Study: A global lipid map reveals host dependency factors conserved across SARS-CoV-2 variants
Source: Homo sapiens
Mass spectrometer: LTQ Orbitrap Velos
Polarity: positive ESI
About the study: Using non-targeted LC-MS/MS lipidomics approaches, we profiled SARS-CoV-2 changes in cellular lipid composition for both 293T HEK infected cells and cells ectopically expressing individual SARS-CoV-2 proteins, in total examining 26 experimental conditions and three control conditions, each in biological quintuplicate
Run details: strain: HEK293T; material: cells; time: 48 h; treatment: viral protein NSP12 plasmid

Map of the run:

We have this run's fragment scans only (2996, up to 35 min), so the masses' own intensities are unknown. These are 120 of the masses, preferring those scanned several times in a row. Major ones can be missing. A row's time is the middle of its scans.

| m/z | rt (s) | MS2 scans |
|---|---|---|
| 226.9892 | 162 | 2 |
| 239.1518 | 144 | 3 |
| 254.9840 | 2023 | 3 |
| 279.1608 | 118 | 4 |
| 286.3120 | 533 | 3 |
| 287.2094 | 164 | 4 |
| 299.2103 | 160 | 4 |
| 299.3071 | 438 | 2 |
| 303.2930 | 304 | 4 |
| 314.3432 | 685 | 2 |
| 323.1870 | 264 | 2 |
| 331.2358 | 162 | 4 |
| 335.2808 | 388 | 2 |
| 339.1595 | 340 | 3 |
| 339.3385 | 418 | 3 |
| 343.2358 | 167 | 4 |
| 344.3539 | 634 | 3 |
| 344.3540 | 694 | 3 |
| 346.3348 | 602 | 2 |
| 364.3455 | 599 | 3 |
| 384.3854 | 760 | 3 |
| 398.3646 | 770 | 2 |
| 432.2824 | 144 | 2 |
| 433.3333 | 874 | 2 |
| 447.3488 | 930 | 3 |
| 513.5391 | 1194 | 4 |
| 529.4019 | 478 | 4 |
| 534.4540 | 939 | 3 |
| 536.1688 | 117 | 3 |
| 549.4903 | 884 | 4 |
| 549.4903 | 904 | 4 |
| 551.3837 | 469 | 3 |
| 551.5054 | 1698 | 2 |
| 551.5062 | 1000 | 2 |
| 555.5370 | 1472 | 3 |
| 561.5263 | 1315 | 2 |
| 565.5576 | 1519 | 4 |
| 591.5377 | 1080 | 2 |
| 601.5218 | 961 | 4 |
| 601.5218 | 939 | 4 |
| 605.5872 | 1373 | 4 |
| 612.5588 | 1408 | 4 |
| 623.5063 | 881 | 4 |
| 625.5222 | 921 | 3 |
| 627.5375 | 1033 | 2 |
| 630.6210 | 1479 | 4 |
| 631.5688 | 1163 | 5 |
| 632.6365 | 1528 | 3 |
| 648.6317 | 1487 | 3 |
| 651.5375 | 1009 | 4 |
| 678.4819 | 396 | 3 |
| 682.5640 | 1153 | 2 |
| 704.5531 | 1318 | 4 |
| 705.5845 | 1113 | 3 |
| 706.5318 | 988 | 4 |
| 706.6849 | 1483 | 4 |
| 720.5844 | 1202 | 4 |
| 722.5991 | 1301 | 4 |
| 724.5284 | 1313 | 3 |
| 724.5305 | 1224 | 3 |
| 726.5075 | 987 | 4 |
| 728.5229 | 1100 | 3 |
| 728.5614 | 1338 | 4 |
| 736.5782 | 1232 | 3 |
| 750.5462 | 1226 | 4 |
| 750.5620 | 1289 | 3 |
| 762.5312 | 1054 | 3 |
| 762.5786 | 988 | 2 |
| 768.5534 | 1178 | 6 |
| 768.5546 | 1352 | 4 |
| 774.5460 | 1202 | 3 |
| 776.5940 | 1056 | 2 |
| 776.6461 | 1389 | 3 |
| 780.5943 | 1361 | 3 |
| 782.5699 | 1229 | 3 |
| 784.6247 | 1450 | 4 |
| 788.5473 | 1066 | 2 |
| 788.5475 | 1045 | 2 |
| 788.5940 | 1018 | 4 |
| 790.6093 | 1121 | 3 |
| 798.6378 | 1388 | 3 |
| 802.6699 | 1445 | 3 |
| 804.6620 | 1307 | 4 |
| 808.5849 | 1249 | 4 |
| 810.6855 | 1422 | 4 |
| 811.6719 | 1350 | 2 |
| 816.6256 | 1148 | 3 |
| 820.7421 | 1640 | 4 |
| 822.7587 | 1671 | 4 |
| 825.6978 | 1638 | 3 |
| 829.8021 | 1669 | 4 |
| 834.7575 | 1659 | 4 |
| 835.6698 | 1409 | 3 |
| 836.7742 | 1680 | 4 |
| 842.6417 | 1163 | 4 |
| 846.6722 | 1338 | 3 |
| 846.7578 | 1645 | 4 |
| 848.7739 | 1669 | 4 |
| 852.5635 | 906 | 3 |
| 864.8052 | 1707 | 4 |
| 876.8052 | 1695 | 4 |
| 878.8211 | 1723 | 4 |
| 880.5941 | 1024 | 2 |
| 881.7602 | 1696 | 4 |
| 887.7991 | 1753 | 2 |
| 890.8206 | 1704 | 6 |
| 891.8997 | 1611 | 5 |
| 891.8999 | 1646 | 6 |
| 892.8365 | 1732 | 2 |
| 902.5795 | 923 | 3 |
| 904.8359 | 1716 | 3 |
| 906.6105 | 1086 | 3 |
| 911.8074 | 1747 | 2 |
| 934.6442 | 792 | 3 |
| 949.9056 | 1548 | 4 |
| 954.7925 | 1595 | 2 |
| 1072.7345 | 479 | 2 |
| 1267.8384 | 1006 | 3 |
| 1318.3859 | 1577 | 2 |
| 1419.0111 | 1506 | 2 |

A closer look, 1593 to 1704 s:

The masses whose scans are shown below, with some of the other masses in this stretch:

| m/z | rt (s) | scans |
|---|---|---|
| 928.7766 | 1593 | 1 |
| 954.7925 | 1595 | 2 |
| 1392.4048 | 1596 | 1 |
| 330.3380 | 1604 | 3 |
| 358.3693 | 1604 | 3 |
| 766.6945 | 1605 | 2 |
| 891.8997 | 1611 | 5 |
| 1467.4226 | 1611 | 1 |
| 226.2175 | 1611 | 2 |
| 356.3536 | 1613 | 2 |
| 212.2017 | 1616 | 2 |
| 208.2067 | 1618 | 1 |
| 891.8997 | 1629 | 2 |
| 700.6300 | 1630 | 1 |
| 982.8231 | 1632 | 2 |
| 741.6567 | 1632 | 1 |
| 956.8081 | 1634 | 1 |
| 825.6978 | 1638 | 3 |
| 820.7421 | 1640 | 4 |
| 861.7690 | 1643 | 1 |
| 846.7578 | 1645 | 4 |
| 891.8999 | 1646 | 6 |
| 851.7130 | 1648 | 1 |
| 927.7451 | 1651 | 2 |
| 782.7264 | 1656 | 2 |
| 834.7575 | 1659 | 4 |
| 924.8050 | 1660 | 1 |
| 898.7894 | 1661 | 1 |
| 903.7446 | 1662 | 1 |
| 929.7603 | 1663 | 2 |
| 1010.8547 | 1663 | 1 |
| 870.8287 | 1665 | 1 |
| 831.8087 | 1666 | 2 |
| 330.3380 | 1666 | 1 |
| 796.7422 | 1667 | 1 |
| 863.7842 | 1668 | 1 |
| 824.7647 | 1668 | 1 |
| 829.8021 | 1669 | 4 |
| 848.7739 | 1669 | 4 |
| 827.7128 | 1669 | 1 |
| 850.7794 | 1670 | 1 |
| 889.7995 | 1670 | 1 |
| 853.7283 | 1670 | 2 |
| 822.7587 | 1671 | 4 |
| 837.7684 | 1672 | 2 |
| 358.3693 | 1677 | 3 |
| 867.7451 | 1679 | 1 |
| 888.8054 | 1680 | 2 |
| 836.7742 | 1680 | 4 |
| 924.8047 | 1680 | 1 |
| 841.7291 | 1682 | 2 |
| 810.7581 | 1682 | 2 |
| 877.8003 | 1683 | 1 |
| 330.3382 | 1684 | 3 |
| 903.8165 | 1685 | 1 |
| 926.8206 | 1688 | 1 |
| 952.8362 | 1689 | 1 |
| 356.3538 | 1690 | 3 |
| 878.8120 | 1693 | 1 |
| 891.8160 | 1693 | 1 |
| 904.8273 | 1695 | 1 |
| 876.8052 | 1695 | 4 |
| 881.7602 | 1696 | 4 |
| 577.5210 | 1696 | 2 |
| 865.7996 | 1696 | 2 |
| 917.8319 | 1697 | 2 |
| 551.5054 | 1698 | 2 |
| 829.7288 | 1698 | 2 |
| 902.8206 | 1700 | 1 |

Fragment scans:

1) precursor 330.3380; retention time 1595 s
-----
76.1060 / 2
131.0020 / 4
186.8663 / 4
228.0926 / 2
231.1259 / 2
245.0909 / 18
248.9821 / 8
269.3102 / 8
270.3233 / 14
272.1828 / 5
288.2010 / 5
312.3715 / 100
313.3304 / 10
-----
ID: Best ion formula, uncertain: C20H44NO2+. Some main peaks are unassigned, so the spectrum may be mixed.

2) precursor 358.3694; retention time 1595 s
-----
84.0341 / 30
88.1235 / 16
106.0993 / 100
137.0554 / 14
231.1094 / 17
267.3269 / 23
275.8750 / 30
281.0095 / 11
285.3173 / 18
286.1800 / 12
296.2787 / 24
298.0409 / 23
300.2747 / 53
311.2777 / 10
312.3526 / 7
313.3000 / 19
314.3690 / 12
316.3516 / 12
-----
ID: Best ion formula, uncertain: C22H48NO2+.

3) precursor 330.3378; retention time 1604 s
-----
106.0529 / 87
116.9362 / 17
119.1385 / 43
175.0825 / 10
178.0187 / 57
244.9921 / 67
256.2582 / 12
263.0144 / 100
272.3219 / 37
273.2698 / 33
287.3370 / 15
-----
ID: Best ion formula, uncertain: C20H44NO2+. Some main peaks are unassigned, so the spectrum may be mixed.

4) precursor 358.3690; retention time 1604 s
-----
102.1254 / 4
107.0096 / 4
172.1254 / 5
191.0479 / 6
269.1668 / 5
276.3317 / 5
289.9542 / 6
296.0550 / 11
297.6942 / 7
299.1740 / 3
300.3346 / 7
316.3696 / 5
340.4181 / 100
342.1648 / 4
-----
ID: Best ion formula, uncertain: C22H48NO2+. A better scan would help confirm this.

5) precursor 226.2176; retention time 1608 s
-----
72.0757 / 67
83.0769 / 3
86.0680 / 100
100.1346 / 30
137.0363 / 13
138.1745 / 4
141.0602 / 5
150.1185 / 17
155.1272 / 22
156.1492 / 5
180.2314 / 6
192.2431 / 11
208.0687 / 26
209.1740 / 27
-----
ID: Best ion formula, uncertain: C14H28NO+. A better scan would help confirm this. Some main peaks are unassigned, so the spectrum may be mixed.

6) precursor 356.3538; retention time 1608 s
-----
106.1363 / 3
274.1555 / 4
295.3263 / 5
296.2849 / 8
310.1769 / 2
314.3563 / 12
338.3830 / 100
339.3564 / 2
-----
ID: Best ion formula, uncertain: C22H46NO2+. Some main peaks are unassigned, so the spectrum may be mixed.

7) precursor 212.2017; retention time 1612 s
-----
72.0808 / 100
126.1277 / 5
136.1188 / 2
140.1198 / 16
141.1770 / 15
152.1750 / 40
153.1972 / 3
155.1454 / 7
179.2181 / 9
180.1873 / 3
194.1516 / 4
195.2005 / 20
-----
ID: Best ion formula, uncertain: C13H26NO+.
Assigned peaks:
72.0808: C4H10N+
126.1277: C8H16N+ (loss of C5H10O)

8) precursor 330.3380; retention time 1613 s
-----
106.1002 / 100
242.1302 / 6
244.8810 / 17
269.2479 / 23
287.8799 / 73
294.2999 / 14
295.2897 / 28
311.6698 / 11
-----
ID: Best ion formula, uncertain: C20H44NO2+. Some main peaks are unassigned, so the spectrum may be mixed.

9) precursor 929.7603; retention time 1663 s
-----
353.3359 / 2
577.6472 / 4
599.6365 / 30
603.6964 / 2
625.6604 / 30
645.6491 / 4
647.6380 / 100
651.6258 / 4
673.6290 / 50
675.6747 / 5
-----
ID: Best ion formula, uncertain: C59H102NaO6+.
Assigned peaks:
647.6380: C43H83O3+
673.6290: C46H82NaO+

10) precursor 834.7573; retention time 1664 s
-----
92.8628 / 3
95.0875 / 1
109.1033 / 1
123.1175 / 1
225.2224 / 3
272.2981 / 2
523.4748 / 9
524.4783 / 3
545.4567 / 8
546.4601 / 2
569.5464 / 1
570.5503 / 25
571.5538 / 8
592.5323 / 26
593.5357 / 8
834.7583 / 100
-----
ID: Best ion formula, uncertain: C52H100NO6+. A better scan would help confirm this.

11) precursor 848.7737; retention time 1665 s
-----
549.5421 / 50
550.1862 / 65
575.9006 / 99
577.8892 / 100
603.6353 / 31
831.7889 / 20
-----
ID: Best ion formula, uncertain: C53H102NO6+. Some main peaks are unassigned, so the spectrum may be mixed.

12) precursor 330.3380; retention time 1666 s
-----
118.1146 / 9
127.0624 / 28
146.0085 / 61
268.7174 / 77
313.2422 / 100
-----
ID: Ion formula C20H44NO2+; adduct and structure open. Some main peaks are unassigned, so the spectrum may be mixed.

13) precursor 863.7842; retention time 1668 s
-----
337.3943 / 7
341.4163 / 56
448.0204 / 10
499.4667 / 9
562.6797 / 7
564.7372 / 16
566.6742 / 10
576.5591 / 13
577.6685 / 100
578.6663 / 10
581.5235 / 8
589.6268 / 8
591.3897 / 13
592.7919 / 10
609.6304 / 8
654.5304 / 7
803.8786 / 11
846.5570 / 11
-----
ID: Best ion formula, uncertain: C53H103N2O6+. This ion alone may not settle the call.

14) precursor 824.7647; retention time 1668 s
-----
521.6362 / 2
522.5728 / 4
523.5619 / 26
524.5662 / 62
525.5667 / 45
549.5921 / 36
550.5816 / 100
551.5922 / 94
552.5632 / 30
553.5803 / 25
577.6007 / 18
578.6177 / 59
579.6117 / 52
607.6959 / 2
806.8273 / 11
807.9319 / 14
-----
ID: Best ion formula, uncertain: C51H100NO6+. What was isolated is the M+2 isotope of that ion.

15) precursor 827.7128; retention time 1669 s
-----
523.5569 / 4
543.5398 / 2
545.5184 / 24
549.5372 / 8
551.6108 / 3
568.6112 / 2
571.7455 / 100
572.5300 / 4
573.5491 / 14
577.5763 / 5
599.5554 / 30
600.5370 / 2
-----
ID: Ion formula C51H96NaO6+; adduct and structure open. A better scan would help confirm this. Some main peaks are unassigned, so the spectrum may be mixed.

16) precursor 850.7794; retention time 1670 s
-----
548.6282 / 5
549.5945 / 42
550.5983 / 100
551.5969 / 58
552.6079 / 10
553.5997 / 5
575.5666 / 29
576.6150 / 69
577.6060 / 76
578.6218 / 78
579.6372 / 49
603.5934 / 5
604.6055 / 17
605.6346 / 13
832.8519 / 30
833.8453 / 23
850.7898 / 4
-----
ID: Best ion formula, uncertain: C53H102NO6+. What was isolated is the M+2 isotope of that ion.

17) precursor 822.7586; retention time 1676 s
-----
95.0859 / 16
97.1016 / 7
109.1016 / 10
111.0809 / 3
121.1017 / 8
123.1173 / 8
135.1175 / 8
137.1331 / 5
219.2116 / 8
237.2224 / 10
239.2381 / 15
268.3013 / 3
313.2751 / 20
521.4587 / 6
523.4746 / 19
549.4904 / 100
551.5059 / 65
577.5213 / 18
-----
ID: Lipid: TG 48:1 (C51H96O6, [M+NH4]+).
Assigned peaks:
95.0859: C7H11+
97.1016: C7H13+
109.1016: C8H13+
121.1017: C9H13+
123.1173: C9H15+
135.1175: C10H15+
137.1331: C10H17+
219.2116: C16H27+
237.2224: C16H29O+
239.2381: C16H31O+
313.2751: C19H37O3+
521.4587: C33H61O4+
523.4746: C33H63O4+
549.4904: C35H65O4+
551.5059: C35H67O4+
577.5213: C37H69O4+

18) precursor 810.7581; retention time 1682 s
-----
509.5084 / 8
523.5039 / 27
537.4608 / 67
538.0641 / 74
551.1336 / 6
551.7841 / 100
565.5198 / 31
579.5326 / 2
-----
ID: Best ion formula, uncertain: C50H100NO6+. Some main peaks are unassigned, so the spectrum may be mixed.

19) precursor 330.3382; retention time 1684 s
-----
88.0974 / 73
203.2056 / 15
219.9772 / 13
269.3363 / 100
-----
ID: Ion formula C20H44NO2+; adduct and structure open. Some main peaks are unassigned, so the spectrum may be mixed.

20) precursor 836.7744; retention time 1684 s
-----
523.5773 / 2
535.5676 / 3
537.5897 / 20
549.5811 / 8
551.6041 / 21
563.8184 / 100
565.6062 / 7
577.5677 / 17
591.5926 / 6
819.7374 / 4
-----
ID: Best ion formula, uncertain: C52H102NO6+. A better scan would help confirm this. Some main peaks are unassigned, so the spectrum may be mixed.

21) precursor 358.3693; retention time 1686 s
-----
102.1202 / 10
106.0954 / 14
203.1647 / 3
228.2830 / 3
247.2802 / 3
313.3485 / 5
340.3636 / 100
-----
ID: Best ion formula, uncertain: C22H48NO2+.

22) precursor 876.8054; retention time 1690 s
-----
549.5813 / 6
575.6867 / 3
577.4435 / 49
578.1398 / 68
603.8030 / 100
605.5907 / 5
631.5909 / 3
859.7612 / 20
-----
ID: Best ion formula, uncertain: C55H106NO6+. Some main peaks are unassigned, so the spectrum may be mixed.

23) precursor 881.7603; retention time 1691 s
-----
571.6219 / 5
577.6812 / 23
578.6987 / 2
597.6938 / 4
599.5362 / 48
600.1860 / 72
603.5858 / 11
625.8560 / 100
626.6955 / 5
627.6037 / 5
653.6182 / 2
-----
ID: Ion formula C55H102NaO6+; adduct and structure open. A better scan would help confirm this.

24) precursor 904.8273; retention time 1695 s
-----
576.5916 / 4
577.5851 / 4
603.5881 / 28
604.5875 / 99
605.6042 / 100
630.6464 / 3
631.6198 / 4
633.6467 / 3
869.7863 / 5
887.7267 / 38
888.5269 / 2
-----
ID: Ion formula C57H108NO6+; adduct and structure open. What was isolated is the M+2 isotope of that ion.

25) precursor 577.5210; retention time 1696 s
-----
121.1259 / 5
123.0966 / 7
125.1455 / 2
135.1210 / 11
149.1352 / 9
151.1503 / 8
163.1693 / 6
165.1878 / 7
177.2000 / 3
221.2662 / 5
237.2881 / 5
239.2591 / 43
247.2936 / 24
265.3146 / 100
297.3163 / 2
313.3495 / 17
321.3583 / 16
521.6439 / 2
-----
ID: Best ion formula, uncertain: C37H69O4+. Some main peaks are unassigned, so the spectrum may be mixed.

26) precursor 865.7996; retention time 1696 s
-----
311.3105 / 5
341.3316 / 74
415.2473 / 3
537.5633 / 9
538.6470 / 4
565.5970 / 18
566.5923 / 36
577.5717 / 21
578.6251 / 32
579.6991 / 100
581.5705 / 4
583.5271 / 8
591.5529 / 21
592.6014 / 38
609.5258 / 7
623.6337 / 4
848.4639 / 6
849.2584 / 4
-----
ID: Best ion formula, uncertain: C53H105N2O6+. A better scan would help confirm this.

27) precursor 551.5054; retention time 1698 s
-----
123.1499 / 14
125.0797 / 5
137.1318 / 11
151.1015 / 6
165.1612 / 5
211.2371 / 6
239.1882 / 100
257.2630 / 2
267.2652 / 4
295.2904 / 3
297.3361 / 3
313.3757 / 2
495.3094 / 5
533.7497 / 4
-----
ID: Ion formula C35H67O4+; adduct and structure open. A better scan would help confirm this. Some main peaks are unassigned, so the spectrum may be mixed.

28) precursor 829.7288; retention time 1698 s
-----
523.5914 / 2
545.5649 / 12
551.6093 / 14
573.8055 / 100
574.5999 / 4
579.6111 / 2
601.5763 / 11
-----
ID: Ion formula C51H98NaO6+; adduct and structure open. A better scan would help confirm this. Some main peaks are unassigned, so the spectrum may be mixed.

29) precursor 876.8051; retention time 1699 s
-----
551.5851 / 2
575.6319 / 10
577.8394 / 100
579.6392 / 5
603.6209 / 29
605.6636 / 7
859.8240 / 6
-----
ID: Best ion formula, uncertain: C55H106NO6+. A better scan would help confirm this. Some main peaks are unassigned, so the spectrum may be mixed.

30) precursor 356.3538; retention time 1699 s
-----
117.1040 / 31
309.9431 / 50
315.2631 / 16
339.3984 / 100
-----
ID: Ion formula C22H46NO2+; adduct and structure open. Some main peaks are unassigned, so the spectrum may be mixed.

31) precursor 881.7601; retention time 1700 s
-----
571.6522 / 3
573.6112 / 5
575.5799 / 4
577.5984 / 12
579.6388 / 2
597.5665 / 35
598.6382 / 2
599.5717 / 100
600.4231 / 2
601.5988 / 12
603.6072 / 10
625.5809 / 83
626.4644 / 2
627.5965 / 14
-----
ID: Ion formula C55H102NaO6+; adduct and structure open. A better scan would help confirm this.

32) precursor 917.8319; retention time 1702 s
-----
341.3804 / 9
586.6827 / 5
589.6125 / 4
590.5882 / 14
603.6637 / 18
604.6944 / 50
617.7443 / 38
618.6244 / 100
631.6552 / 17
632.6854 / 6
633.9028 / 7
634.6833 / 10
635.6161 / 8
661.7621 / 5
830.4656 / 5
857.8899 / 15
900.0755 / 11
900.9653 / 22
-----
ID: Best ion formula, uncertain: C57H109N2O6+. This ion alone may not settle the call.

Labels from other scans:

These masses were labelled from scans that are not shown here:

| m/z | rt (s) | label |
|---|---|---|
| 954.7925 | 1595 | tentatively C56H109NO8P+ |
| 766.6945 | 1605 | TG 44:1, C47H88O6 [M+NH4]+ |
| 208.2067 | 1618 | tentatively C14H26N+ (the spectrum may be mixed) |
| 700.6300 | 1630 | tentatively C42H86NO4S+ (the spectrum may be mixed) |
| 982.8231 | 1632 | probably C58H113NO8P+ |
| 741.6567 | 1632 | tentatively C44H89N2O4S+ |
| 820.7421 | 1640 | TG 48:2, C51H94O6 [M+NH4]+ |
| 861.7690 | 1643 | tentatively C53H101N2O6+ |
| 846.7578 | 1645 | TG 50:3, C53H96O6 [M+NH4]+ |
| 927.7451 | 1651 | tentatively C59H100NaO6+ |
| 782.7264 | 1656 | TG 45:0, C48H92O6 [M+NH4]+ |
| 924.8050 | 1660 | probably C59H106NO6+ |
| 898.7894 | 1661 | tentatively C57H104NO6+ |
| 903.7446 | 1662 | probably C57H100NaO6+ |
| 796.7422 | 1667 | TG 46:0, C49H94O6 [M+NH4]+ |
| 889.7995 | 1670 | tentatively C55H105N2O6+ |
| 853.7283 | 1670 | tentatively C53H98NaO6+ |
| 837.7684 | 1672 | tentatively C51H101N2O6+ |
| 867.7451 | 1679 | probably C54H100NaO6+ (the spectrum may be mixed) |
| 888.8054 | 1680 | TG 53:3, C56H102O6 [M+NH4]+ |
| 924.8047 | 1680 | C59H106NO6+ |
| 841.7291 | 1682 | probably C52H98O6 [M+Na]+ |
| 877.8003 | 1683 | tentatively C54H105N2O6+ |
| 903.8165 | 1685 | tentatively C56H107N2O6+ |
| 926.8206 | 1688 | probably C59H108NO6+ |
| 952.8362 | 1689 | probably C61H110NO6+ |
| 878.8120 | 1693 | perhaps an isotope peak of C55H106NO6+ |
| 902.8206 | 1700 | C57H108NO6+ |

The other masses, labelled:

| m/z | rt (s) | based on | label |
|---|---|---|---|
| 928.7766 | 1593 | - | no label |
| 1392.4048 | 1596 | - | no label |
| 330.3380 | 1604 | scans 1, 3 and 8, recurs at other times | tentatively C20H44NO2+ (the spectrum may be mixed) (perhaps background, or a peak's tail) |
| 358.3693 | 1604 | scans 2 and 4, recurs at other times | tentatively C22H48NO2+ (perhaps background, or a peak's tail) |
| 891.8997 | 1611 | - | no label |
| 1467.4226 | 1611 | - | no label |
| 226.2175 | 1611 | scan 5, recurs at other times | tentatively C14H28NO+ (the spectrum may be mixed) (perhaps background, or a peak's tail) |
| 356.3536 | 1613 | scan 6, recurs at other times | tentatively C22H46NO2+ (the spectrum may be mixed) (perhaps background, or a peak's tail) |
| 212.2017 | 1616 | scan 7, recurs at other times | tentatively C13H26NO+ (perhaps background, or a peak's tail) |
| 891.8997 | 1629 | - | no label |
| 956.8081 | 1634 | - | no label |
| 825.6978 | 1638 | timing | probably [M+Na]+ of the molecule that gives 820.7421 (TG 48:2) |
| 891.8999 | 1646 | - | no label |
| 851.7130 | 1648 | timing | probably [M+Na]+ of the molecule that gives 846.7578 (TG 50:3) |
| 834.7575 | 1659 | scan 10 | tentatively C52H100NO6+ |
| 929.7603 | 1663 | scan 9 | tentatively C59H102NaO6+ |
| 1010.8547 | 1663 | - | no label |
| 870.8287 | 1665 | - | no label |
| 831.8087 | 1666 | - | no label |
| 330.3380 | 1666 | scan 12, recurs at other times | probably C20H44NO2+ (the spectrum may be mixed) (perhaps background, or a peak's tail) |
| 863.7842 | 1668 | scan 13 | tentatively C53H103N2O6+ |
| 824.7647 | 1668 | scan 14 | perhaps an isotope peak of C51H100NO6+ |
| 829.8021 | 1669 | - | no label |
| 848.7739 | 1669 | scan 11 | tentatively C53H102NO6+ (the spectrum may be mixed) |
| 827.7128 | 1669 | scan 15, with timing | probably [M+Na]+ of the molecule that gives 822.7587 (TG 48:1) |
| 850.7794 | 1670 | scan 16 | perhaps an isotope peak of C53H102NO6+ |
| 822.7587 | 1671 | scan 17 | TG 48:1, C51H96O6 [M+NH4]+ |
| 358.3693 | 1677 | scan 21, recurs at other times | tentatively C22H48NO2+ (perhaps background, or a peak's tail) |
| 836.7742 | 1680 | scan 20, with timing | probably [M+NH4]+ of the molecule that gives 841.7291 (C52H98O6) |
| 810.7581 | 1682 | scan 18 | tentatively C50H100NO6+ (the spectrum may be mixed) |
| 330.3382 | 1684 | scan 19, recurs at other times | probably C20H44NO2+ (the spectrum may be mixed) (perhaps background, or a peak's tail) |
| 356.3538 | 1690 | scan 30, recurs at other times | probably C22H46NO2+ (the spectrum may be mixed) (perhaps background, or a peak's tail) |
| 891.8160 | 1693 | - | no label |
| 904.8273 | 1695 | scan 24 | perhaps an isotope peak of C57H108NO6+ |
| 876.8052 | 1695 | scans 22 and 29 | tentatively C55H106NO6+ (the spectrum may be mixed) |
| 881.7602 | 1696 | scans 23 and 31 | probably C55H102NaO6+ |
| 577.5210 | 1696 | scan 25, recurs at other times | tentatively C37H69O4+ (the spectrum may be mixed) (perhaps background, or a peak's tail) |
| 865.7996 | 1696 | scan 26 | tentatively C53H105N2O6+ |
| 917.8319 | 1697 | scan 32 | tentatively C57H109N2O6+ |
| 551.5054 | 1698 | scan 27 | probably C35H67O4+ (the spectrum may be mixed) |
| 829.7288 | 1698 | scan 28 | probably C51H98NaO6+ (the spectrum may be mixed) |

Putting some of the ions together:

- At 1640 s, 2 masses probably come from one molecule, TG 48:2 (C51H94O6): 820.7421 [M+NH4]+ and 825.6978 [M+Na]+.
- At 1645 s, 2 masses probably come from one molecule, TG 50:3 (C53H96O6): 846.7578 [M+NH4]+ and 851.7130 [M+Na]+.
- At 1671 s, 2 masses probably come from one molecule, TG 48:1 (C51H96O6): 822.7587 [M+NH4]+ and 827.7128 [M+Na]+.
- At 1682 s, 2 masses probably come from one molecule, C52H98O6: 841.7291 [M+Na]+ and 836.7742 [M+NH4]+.